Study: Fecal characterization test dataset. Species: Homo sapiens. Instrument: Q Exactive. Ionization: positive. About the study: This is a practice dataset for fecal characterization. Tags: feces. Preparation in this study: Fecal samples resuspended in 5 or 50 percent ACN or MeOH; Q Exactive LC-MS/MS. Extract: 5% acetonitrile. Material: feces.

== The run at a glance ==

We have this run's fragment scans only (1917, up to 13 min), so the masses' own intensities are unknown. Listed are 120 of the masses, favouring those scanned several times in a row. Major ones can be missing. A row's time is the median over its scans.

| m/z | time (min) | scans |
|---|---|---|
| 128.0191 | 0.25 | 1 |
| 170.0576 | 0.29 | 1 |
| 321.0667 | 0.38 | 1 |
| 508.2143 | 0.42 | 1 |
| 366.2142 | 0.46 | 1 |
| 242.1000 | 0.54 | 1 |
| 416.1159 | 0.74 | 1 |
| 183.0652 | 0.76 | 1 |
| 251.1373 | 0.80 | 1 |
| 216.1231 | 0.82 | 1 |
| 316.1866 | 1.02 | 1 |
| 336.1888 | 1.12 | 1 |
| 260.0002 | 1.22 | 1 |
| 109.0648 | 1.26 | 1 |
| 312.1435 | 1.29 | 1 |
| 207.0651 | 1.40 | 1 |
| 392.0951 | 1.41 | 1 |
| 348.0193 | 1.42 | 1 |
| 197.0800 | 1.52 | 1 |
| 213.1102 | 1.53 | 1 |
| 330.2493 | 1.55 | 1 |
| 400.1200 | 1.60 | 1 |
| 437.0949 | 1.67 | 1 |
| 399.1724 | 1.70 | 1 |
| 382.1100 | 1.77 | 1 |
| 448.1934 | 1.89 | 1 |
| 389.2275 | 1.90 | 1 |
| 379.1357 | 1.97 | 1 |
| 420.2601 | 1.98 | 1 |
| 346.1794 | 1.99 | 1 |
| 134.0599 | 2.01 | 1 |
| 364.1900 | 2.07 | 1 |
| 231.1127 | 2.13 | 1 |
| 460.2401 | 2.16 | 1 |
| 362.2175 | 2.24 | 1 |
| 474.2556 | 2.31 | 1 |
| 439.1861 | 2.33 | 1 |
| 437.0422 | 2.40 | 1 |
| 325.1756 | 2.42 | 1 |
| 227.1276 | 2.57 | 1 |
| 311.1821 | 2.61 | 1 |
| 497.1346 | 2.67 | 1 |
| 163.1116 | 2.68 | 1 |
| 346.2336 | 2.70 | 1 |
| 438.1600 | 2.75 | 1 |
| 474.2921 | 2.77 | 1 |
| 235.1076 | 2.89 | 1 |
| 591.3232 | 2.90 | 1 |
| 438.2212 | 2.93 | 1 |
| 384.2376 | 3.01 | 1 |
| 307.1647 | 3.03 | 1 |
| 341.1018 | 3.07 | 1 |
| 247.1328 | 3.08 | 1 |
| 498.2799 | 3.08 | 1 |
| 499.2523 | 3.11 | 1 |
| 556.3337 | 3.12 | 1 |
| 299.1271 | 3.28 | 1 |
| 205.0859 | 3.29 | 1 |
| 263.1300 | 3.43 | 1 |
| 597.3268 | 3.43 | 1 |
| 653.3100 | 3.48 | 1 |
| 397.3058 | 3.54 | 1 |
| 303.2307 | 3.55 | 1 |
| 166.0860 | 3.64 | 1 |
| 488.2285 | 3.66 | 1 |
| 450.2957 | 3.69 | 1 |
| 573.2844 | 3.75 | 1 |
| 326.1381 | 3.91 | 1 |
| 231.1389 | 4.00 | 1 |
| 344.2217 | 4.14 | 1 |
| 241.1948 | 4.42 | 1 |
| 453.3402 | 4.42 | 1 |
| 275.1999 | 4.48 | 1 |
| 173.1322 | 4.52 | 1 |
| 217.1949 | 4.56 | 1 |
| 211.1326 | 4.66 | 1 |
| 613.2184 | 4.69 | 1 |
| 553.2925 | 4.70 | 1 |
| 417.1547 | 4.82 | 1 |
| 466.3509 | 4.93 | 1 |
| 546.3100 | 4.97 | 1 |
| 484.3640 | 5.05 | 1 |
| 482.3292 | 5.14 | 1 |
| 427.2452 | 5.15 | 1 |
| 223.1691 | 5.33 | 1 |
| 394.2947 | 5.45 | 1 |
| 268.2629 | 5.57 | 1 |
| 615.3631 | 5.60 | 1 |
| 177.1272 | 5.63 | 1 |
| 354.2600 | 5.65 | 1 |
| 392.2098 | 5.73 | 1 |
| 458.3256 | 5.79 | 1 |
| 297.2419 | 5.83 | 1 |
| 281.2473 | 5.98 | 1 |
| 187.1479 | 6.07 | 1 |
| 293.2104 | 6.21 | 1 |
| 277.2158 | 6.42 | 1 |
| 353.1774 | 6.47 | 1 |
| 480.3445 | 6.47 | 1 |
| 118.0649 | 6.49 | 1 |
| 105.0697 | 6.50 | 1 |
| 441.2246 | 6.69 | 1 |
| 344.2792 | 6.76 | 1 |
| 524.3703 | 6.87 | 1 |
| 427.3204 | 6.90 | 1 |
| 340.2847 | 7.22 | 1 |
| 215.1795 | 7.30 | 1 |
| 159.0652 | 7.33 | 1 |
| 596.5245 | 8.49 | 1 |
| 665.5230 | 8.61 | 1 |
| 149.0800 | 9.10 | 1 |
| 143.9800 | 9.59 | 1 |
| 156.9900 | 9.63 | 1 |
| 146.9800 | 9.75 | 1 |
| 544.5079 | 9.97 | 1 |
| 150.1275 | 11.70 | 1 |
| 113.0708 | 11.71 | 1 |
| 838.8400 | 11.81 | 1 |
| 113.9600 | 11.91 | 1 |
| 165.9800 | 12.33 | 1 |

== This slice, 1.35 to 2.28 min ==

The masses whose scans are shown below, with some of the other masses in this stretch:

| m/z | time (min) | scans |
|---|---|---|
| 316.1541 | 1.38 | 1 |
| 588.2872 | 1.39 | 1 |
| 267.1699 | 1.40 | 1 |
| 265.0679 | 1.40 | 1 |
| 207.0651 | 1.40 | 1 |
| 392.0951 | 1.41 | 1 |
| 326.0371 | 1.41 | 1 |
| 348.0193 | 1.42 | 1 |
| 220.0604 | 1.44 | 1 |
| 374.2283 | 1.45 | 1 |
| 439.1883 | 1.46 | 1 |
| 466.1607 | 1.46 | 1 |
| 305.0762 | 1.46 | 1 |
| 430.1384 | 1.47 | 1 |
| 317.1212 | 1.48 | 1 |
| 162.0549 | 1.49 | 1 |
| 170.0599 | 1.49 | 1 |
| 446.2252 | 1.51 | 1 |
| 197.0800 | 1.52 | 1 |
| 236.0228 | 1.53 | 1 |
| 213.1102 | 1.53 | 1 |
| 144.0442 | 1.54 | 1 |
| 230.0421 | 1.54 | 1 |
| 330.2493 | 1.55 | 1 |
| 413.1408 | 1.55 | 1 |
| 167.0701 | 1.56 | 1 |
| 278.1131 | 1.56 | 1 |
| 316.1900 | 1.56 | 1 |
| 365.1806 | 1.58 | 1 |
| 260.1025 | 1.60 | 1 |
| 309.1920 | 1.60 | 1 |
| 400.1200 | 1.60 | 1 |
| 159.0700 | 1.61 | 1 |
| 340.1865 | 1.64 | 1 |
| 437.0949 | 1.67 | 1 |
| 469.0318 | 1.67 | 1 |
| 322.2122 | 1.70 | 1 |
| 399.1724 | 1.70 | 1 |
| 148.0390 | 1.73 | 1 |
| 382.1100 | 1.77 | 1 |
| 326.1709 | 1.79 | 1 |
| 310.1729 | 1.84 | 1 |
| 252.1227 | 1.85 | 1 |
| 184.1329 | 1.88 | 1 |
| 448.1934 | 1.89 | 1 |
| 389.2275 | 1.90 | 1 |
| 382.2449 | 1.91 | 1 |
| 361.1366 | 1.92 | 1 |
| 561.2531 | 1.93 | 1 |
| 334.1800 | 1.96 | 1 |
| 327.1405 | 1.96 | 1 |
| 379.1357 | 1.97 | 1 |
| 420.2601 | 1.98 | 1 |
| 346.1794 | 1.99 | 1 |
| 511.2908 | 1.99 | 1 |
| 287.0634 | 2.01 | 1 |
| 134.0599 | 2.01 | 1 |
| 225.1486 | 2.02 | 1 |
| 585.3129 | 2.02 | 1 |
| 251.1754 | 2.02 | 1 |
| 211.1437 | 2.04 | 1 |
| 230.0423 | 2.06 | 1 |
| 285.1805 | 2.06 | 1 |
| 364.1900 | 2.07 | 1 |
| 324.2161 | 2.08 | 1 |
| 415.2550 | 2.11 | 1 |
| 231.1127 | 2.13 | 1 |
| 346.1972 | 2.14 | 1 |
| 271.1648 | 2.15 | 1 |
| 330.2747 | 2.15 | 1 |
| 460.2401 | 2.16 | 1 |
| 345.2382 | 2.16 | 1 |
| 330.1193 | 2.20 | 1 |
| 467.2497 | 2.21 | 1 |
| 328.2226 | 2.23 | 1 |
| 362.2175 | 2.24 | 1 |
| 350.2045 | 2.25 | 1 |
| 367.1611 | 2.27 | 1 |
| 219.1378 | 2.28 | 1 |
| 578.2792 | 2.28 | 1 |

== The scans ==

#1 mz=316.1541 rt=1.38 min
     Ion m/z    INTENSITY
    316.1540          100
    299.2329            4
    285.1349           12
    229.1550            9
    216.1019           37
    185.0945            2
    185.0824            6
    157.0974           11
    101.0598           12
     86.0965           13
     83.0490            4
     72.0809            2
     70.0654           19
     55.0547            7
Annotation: Ion formula probably C18H22NO4+. This spectrum alone may not be enough to confirm it. Estimated probability 0.67.
Fragment ions:
- 316.1540 precursor
- 285.1349 C17H19NO3+•
- 216.1019 C13H14NO2+
- 101.0598 C5H9O2+
- 86.0965 C5H12N+
- 83.0490 C5H7O+
- 72.0809 C4H10N+
- 70.0654 C4H8N+
- 55.0547 C4H7+

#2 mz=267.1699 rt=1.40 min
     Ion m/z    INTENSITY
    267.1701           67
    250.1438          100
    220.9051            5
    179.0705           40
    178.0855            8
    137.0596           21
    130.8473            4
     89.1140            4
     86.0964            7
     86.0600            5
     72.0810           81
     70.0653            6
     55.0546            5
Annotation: [M+H]+ of C14H22N2O3, probably COc1cc(CCC(=O)NCCCCN)ccc1O. Estimated probability 0.75. Likely class: Phenols.
Fragment ions:
- 267.1701 precursor
- 250.1438 C14H20NO3+ (NH3 lost)
- 179.0705 C10H11O3+ from *C(=O)CCc1ccc(O)c(OC)c1
- 178.0855 C10H12NO2+ (C4H11NO lost)
- 137.0596 C8H9O2+ from *Cc1ccc(O)c(OC)c1
- 86.0964 C5H12N+
- 86.0600 C4H8NO+
- 72.0810 C4H10N+ from *CCCCN
- 70.0653 C4H8N+
- 55.0546 C4H7+
Structure candidates for C14H22N2O3 [M+H]+, most likely first:
- COc1cc(CCC(=O)NCCCCN)ccc1O (75%)
- none of these (25%)

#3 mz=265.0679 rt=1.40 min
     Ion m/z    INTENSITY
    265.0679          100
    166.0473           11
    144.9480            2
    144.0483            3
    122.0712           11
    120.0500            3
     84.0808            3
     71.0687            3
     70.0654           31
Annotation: Small ions: 122.0712 C6H8N3+, 84.0808 C5H10N+, 70.0654 C4H8N+. Commonly read as 70.0654 (proline immonium), though other structures fit.

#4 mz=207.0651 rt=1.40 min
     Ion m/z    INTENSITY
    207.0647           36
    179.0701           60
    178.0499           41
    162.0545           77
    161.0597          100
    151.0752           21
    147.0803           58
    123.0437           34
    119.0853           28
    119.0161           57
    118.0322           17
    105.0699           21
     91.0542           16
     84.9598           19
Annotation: Ion formula probably C11H11O4+. This spectrum alone may not be enough to confirm it. Estimated probability 0.80.
Fragment ions:
- 207.0647 precursor
- 179.0701 C10H11O3+ (CO lost)
- 161.0597 C10H9O2+ (CH2O2 lost)
- 151.0752 C9H11O2+ (C2O2 lost)
- 123.0437 C7H7O2+ (C4H4O2 lost)
- 119.0853 C9H11+ (C2O4 lost)
- 105.0699 C8H9+
- 91.0542 C7H7+

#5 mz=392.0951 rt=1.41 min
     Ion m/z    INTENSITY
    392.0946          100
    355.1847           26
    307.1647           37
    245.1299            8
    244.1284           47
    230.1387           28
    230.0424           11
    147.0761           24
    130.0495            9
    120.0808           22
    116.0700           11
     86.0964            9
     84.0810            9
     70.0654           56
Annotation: Ion formula probably C16H19NNaO9+. Another ion of the same compound would help confirm this.

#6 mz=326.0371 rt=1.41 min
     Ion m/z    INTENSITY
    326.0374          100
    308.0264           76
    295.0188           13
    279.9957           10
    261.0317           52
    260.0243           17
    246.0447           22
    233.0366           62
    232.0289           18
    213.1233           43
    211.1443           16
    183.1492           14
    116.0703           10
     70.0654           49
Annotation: Tentatively Urothion, CSc1c(C(O)CO)sc2nc3nc(N)[nH]c(=O)c3nc12 (C11H11N5O3S2, [M+H]+). Estimated probability 0.69.
Fragment ions:
- 326.0374 precursor
- 308.0264 C11H10N5O2S2+ (H2O lost)
- 295.0188 C10H9N5O2S2+•
- 279.9957 C9H6N5O2S2+ (C2H6O lost)
- 261.0317 C10H7N5O2S+•
- 260.0243 C10H6N5O2S+
- 246.0447 C10H8N5OS+ (CH4O2S lost)
- 233.0366 C9H7N5OS+•
- 232.0289 C9H6N5OS+ (C2H6O2S lost)
- 70.0654 C4H8N+
Structure candidates for C11H11N5O3S2 [M+H]+, most likely first:
- Urothion, CSc1c(C(O)CO)sc2nc3nc(N)[nH]c(=O)c3nc12 (69%)
- none of these (31%)

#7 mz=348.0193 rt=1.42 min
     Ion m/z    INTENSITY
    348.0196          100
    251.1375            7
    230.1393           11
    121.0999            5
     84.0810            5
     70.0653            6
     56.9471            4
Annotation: Appears at about the same time as scan 6, and the two masses fit one molecule, C11H11N5O3S2, as [M+H]+ there and [M+Na]+ here. That would make the ion C11H11N5NaO3S2+.

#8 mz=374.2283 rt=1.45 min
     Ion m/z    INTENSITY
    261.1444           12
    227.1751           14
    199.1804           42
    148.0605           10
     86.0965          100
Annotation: C17H32N3O6+; most likely C17H31N3O6 as [M+H]+. No structure assigned. Estimated probability 1.00.
Fragment ions:
- 261.1444 C11H21N2O5+
- 227.1751 C12H23N2O2+
- 199.1804 C11H23N2O+
- 148.0605 C5H10NO4+
- 86.0965 C5H12N+
Structure candidates for C17H31N3O6 [M+H]+, most likely first:
- Ile-Ile-Glu, CCC(C)C(N)C(=O)NC(C(=O)NC(CCC(=O)O)C(=O)O)C(C)CC (6%)
- Leu-Leu-Glu, CC(C)CC(N)C(=O)NC(CC(C)C)C(=O)NC(CCC(=O)O)C(=O)O (6%)
- Ile-Leu-Glu, CCC(C)C(N)C(=O)NC(CC(C)C)C(=O)NC(CCC(=O)O)C(=O)O (5%)
- none of these (83%)

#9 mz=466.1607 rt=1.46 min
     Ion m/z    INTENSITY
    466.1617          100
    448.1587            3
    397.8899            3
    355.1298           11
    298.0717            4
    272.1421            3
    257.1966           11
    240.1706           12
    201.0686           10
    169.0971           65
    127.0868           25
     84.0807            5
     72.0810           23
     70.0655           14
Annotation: Small ions: 169.0971 C8H13N2O2+, 127.0868 C6H11N2O+, 84.0807 C5H10N+, 72.0810 C4H10N+, 70.0655 C4H8N+. Commonly read as 70.0655 (proline immonium), though other structures fit.

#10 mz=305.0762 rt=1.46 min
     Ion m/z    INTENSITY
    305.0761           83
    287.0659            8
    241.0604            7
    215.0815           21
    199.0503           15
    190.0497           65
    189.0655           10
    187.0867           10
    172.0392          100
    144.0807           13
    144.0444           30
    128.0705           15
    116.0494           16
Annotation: Tentatively 2-(2-oxo-1,2-dihydroquinoline-4-carboxamido)succinic acid, O=C(O)CC(NC(=O)c1cc(O)nc2ccccc12)C(=O)O or a related isomer (C14H12N2O6, [M+H]+). Estimated probability 0.50.
Fragment ions:
- 305.0761 precursor
- 287.0659 C14H11N2O5+ (H2O lost)
- 241.0604 C13H9N2O3+ (CH2O2 + H2O lost)
- 215.0815 C12H11N2O2+ (C2H2O4 lost)
- 199.0503 C11H7N2O2+
- 190.0497 C10H8NO3+
- 189.0655 C10H9N2O2+
- 187.0867 C11H11N2O+
- 172.0392 C10H6NO2+
- 144.0807 C10H10N+
- 144.0444 C9H6NO+
- 116.0494 C8H6N+
Structure candidates for C14H12N2O6 [M+H]+, most likely first:
- 2-(2-oxo-1,2-dihydroquinoline-4-carboxamido)succinic acid, O=C(O)CC(NC(=O)c1cc(O)nc2ccccc12)C(=O)O (30%)
- none of these (70%)

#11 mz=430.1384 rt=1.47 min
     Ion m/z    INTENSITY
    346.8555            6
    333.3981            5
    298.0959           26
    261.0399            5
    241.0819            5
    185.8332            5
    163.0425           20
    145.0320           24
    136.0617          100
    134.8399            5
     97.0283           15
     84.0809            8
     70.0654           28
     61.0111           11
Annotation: C16H24N5O7S+; most likely C16H23N5O7S as [M+H]+. No structure assigned. Estimated probability 0.87.
Fragment ions:
- 261.0399 C13H9O6+
- 241.0819 C10H13N2O5+
- 163.0425 C6H11O3S+
- 145.0320 C6H9O2S+
- 136.0617 C5H6N5+
- 97.0283 C5H5O2+
- 84.0809 C5H10N+
- 70.0654 C4H8N+
- 61.0111 C2H5S+
Structure candidates for C16H23N5O7S [M+H]+, most likely first:
- CSCC1OC(n2cnc3c(NC4OC(CO)C(O)C4O)ncnc32)C(O)C1O (in silico) (20%)
- none of these (80%)

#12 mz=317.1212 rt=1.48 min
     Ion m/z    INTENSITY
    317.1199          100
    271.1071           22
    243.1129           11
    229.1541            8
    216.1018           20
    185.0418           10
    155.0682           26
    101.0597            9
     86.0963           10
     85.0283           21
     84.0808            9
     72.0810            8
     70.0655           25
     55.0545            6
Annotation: Mass differences fit C6H10O5 to 155.0682. Small ions: 101.0597 C5H9O2+, 86.0963 C5H12N+, 85.0283 C4H5O2+, 84.0808 C5H10N+, 72.0810 C4H10N+, 70.0655 C4H8N+, 55.0545 C4H7+. Commonly read as 86.0963 (leucine or isoleucine immonium), 84.0808 (lysine or pipecolate immonium), 70.0655 (proline immonium), though other structures fit.

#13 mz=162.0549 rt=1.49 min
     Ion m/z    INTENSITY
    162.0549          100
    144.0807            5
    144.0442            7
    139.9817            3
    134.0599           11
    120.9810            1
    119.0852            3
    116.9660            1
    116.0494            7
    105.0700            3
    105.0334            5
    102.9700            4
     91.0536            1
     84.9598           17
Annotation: The ion is C9H8NO2+. A better scan would help confirm this.

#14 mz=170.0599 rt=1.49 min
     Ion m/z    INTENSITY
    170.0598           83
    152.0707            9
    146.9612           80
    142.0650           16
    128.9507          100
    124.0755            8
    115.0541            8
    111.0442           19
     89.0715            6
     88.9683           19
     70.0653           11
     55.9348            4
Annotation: The ion is C11H8NO+. Much of the strong signal is not assigned to this ion.

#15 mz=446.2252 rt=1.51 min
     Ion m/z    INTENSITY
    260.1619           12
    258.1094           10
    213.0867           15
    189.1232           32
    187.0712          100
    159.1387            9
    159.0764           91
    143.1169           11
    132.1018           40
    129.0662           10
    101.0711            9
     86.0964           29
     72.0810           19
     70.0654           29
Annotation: Small ions: 159.0764 C6H11N2O3+, 132.1018 C6H14NO2+, 129.0662 C5H9N2O2+, 101.0711 C4H9N2O+, 86.0964 C5H12N+, 72.0810 C4H10N+, 70.0654 C4H8N+. Commonly read as 86.0964 (leucine or isoleucine immonium), 70.0654 (proline immonium), though other structures fit.

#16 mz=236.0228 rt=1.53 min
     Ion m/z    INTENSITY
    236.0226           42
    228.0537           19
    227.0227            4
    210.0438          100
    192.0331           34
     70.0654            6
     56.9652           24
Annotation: Reads as calcium adduct ion (CaC9H10NO4+). Estimated probability 0.58.

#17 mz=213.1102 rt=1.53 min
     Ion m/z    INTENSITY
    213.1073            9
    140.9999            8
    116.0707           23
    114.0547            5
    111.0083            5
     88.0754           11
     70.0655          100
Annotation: Small ions: 88.0754 C4H10NO+, 70.0655 C4H8N+. Commonly read as 70.0655 (proline immonium), though other structures fit.

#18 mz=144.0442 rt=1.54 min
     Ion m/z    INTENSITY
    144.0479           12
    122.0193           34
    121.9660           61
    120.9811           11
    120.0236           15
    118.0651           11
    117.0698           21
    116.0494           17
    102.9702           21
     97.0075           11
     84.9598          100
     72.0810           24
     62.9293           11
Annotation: The ion is C9H6NO+. Another ion of the same compound would help confirm this.

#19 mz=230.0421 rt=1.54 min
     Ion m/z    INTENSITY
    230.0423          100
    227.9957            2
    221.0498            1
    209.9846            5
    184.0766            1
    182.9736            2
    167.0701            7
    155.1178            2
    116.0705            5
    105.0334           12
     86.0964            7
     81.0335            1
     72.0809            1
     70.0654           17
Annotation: Ion formula probably C10H9NNaO4+. Another ion of the same compound would help confirm this.

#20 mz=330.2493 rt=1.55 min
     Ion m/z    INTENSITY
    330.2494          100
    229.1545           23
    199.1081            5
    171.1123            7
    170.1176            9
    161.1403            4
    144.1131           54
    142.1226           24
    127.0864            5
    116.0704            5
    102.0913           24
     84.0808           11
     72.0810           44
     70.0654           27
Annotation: Ion formula probably C15H32N5O3+. Estimated probability 0.75.
Fragment ions:
- 330.2494 precursor
- 229.1545 C11H21N2O3+
- 199.1081 C9H15N2O3+
- 171.1123 C8H15N2O2+
- 170.1176 C9H16NO2+
- 161.1403 C6H17N4O+
- 144.1131 C6H14N3O+
- 142.1226 C8H16NO+
- 127.0864 C6H11N2O+
- 116.0704 C5H10NO2+
- 102.0913 C5H12NO+
- 84.0808 C5H10N+
- 72.0810 C4H10N+
- 70.0654 C4H8N+

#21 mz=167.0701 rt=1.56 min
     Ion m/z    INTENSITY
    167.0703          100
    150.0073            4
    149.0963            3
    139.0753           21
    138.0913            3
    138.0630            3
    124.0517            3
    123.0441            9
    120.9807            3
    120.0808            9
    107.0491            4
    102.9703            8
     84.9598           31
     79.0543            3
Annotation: Mass differences fit CO to 139.0753, C2H4O2 to 107.0491. Small ions: 123.0441 C7H7O2+, 107.0491 C7H7O+, 79.0543 C6H7+.

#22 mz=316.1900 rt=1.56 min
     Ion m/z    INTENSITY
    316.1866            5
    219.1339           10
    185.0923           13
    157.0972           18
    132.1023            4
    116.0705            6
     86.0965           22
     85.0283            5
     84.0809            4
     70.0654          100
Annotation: Ion formula probably C19H26NO3+. This spectrum alone may not be enough to confirm it. Estimated probability 0.72.
Fragment ions:
- 132.1023 C6H14NO2+
- 116.0705 C5H10NO2+
- 86.0965 C5H12N+
- 85.0283 C4H5O2+
- 84.0809 C5H10N+
- 70.0654 C4H8N+
Structure candidates for C19H25NO3 [M+H]+, most likely first:
- O=C(C=CC=CCCCCc1ccc(O)c(O)c1)N1CCCC1 (in silico) (12%)
- none of these (88%)

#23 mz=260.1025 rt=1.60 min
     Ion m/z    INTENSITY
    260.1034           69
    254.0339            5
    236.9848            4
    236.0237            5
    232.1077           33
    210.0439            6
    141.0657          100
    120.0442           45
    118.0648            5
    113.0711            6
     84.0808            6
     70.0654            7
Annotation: Mass differences fit CO to 232.1077. Candidate ion formulas, none certain: C13H14N3O3+, score 0.77. If right, neutral C13H13N3O3, [M+H]+. Assuming C13H14N3O3+: assigned product ions: 232.1077 C12H14N3O2+, 141.0657 C6H9N2O2+, 120.0442 C7H6NO+, 118.0648 C8H8N+, 113.0711 C5H9N2O+, 84.0808 C5H10N+, 70.0654 C4H8N+.

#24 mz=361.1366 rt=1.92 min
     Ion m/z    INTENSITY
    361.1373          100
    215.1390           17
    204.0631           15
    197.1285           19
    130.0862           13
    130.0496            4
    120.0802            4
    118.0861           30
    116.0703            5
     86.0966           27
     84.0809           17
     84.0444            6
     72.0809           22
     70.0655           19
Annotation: Small ions: 130.0862 C6H12NO2+, 130.0496 C5H8NO3+, 120.0802 C8H10N+, 118.0861 C5H12NO2+, 116.0703 C5H10NO2+, 86.0966 C5H12N+, 84.0809 C5H10N+, 84.0444 C4H6NO+, 72.0809 C4H10N+, 70.0655 C4H8N+. Commonly read as 86.0966 (leucine or isoleucine immonium), 84.0809 (lysine or pipecolate immonium), 84.0444 (glutamate or glutamine fragment), though other structures fit. Candidate ion formulas, none certain: C16H22N2NaO6+, score 0.12.

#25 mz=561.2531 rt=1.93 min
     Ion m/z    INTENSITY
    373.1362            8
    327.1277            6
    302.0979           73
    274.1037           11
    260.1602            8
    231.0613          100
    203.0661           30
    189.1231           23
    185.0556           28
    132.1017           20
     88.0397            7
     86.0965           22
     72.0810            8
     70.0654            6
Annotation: C22H37N6O11+; most likely C22H36N6O11 as [M+H]+. No structure assigned. Estimated probability 0.86.
Fragment ions:
- 373.1362 C14H21N4O8+
- 327.1277 C12H23O10+
- 302.0979 C11H16N3O7+
- 274.1037 C10H16N3O6+
- 260.1602 C11H22N3O4+
- 231.0613 C8H11N2O6+
- 203.0661 C7H11N2O5+
- 189.1231 C8H17N2O3+
- 185.0556 C7H9N2O4+
- 132.1017 C6H14NO2+
- 88.0397 C3H6NO2+
- 86.0965 C5H12N+
- 72.0810 C4H10N+
- 70.0654 C4H8N+

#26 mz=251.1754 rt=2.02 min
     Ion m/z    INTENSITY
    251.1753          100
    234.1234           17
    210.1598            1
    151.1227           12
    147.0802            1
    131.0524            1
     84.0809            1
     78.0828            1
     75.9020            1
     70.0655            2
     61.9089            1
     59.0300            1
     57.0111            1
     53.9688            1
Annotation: Small ions: 151.1227 C9H15N2+, 84.0809 C5H10N+, 70.0655 C4H8N+.

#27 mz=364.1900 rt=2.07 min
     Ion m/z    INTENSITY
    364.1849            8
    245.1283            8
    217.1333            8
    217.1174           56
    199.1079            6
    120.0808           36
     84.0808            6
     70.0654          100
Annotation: Candidate ion formulas, none certain: C15H30N3O5S+, score 0.84. If right, neutral C15H29N3O5S, [M+H]+. Assuming C15H30N3O5S+: assigned ions: 245.1283 C14H17N2O2+, 217.1333 C13H17N2O+, 217.1174 C9H17N2O4+, 199.1079 C9H15N2O3+, 120.0808 C8H10N+, 84.0808 C5H10N+, 70.0654 C4H8N+.

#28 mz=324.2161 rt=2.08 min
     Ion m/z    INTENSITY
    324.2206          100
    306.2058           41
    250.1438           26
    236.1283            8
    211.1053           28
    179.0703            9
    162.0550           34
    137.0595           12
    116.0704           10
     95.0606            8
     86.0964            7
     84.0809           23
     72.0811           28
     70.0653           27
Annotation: Mass differences fit H2O to 306.2058. Small ions: 116.0704 C5H10NO2+, 95.0606 C5H7N2+, 86.0964 C5H12N+, 84.0809 C5H10N+, 72.0811 C4H10N+, 70.0653 C4H8N+. Commonly read as 86.0964 (leucine or isoleucine immonium), 84.0809 (lysine or pipecolate immonium), 70.0653 (proline immonium), though other structures fit.

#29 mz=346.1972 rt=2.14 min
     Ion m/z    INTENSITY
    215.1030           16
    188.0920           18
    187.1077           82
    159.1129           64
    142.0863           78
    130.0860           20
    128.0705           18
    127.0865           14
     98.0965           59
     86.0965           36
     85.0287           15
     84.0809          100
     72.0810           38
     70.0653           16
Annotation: Ion formula probably C15H28N3O6+. Estimated probability 0.56.
Fragment ions:
- 215.1030 C9H15N2O4+
- 188.0920 C8H14NO4+
- 187.1077 C8H15N2O3+
- 159.1129 C7H15N2O2+
- 142.0863 C7H12NO2+
- 130.0860 C6H12NO2+
- 128.0705 C6H10NO2+
- 127.0865 C6H11N2O+
- 98.0965 C6H12N+
- 86.0965 C5H12N+
- 85.0287 C4H5O2+
- 84.0809 C5H10N+
- 72.0810 C4H10N+
- 70.0653 C4H8N+

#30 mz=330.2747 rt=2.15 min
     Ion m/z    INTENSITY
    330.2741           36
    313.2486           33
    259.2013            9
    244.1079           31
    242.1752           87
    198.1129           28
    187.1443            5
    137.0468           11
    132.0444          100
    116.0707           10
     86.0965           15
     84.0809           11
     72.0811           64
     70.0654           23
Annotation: C17H36N3O3+; most likely C17H35N3O3 as [M+H]+. No structure assigned. Estimated probability 0.75.
Fragment ions:
- 330.2741 precursor
- 313.2486 C17H33N2O3+ (NH3 lost)
- 259.2013 C13H27N2O3+ (C4H9N lost)
- 242.1752 C13H24NO3+ (C4H12N2 lost)
- 187.1443 C9H19N2O2+
- 137.0468 C7H7NO2+•
- 132.0444 C8H6NO+
- 116.0707 C5H10NO2+
- 86.0965 C5H12N+
- 84.0809 C5H10N+
- 72.0811 C4H10N+
- 70.0654 C4H8N+
Structure candidates for C17H35N3O3 [M+H]+, most likely first:
- NCCCCNCCCNC(=O)CCCCCCCCC(=O)O (in silico) (8%)
- CC(C)(C)C(CCC(=O)O)CC(=O)NCCCNCCCCN (in silico) (3%)
- none of these (89%)

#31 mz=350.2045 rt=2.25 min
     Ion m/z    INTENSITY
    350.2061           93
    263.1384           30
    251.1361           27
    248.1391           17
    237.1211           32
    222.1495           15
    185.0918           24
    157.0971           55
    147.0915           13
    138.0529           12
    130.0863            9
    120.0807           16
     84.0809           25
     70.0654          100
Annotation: C16H29N3NaO4+; most likely C16H29N3O4 as [M+Na]+. No structure assigned. A better scan would help confirm this. Estimated probability 0.87.
Fragment ions:
- 350.2061 precursor
- 263.1384 C14H19N2O3+
- 251.1361 C11H20N2NaO3+ (C5H9NO lost)
- 248.1391 C13H18N3O2+
- 237.1211 C10H18N2NaO3+
- 222.1495 C13H20NO2+
- 185.0918 C8H13N2O3+
- 157.0971 C7H13N2O2+
- 147.0915 C9H11N2+
- 138.0529 C5H9NNaO2+
- 130.0863 C6H12NO2+
- 120.0807 C8H10N+
- 84.0809 C5H10N+
- 70.0654 C4H8N+
Structure candidates for C16H29N3O4 [M+Na]+, most likely first:
- Ile-Pro-Val, CCC(C)C(N)C(=O)N1CCCC1C(=O)NC(C(=O)O)C(C)C (6%)
- Diprotin B, CC(C)CC(NC(=O)C1CCCN1C(=O)C(N)C(C)C)C(=O)O (3%)
- CCC(C)C(NC(=O)C1CCCN1C(=O)C(N)C(C)C)C(=O)O (3%)
- none of these (88%)

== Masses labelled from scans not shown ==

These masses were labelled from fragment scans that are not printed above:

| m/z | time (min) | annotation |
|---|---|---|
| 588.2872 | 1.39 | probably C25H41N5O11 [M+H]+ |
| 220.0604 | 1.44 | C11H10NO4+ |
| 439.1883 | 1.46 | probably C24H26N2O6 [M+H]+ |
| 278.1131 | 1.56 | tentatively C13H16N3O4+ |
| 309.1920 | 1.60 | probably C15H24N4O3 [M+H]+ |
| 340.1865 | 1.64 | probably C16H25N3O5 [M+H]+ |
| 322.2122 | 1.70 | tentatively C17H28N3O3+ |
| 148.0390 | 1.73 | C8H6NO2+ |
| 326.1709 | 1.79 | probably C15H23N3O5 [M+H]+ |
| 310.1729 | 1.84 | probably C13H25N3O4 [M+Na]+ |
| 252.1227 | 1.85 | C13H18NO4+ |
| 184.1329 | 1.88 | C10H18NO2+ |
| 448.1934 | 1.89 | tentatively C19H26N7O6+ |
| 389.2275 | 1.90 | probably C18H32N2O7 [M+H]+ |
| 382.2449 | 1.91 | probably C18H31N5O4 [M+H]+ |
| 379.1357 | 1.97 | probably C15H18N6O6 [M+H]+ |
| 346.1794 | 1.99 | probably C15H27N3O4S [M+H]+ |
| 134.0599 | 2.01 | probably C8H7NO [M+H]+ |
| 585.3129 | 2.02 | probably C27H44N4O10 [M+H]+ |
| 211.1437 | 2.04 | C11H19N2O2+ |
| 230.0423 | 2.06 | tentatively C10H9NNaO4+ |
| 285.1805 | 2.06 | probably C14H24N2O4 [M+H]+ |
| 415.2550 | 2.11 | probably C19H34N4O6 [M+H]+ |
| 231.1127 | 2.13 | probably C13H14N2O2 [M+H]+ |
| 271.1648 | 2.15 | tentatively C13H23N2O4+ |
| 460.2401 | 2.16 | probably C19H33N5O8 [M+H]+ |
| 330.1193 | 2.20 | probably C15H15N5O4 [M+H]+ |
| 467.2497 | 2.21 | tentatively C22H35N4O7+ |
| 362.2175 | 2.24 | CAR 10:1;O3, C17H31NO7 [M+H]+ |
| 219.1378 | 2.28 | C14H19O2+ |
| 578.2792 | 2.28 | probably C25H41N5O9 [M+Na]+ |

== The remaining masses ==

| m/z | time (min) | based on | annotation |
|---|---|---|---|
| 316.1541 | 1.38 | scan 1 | tentatively C18H22NO4+ |
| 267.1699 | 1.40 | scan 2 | likely COc1cc(CCC(=O)NCCCCN)ccc1O, C14H22N2O3 [M+H]+ |
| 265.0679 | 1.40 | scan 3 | unknown |
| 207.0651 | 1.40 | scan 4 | tentatively C11H11O4+ |
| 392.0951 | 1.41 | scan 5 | tentatively C16H19NNaO9+ |
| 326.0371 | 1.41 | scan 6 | tentatively Urothion, C11H11N5O3S2 [M+H]+ |
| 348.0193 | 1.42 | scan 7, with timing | probably [M+Na]+ of the molecule that gives 326.0371 (tentatively Urothion) |
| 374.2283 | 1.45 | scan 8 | probably C17H31N3O6 [M+H]+ |
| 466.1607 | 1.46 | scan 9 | unknown |
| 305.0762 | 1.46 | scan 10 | tentatively 2-(2-oxo-1,2-dihydroquinoline-4-carboxamido)succinic acid or an isomer, C14H12N2O6 [M+H]+ |
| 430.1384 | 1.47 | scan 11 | probably C16H23N5O7S [M+H]+ |
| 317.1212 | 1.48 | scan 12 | unknown |
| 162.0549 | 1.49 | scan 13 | probably C9H8NO2+ |
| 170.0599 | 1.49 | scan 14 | probably C11H8NO+ (the spectrum may be mixed) |
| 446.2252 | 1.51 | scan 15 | unknown |
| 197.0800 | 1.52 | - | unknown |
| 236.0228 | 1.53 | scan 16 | probably a calcium adduct ion |
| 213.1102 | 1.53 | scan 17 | unknown |
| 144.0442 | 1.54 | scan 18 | probably C9H6NO+ |
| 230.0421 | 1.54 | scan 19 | tentatively C10H9NNaO4+ |
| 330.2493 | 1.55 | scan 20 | tentatively C15H32N5O3+ |
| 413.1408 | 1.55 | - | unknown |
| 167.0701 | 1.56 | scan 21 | unknown |
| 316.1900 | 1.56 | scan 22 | tentatively C19H26NO3+ |
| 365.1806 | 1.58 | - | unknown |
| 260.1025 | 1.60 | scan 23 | unknown |
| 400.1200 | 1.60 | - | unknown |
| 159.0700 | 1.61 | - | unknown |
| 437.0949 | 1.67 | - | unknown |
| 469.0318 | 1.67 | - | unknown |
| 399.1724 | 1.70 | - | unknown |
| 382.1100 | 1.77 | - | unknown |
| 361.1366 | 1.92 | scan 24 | unknown |
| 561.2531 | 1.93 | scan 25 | probably C22H36N6O11 [M+H]+ |
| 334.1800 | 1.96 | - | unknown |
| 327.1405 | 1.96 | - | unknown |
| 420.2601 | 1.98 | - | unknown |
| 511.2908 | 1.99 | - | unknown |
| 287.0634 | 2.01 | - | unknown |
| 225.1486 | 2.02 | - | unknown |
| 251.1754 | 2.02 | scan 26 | unknown |
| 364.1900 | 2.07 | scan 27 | unknown |
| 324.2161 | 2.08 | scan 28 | unknown |
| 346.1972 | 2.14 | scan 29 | tentatively C15H28N3O6+ |
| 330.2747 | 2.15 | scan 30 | probably C17H35N3O3 [M+H]+ |
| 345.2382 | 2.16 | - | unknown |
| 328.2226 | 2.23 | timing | probably [M+H]+ of the molecule that gives 350.2045 (C16H29N3O4) |
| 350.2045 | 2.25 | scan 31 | probably C16H29N3O4 [M+Na]+ |
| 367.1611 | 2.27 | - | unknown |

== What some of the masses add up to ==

- At 1.41 min, 2 masses probably come from one molecule, tentatively Urothion (C11H11N5O3S2): 326.0371 [M+H]+ and 348.0193 [M+Na]+.
- At 2.25 min, 2 masses probably come from one molecule, C16H29N3O4: 350.2045 [M+Na]+ and 328.2226 [M+H]+.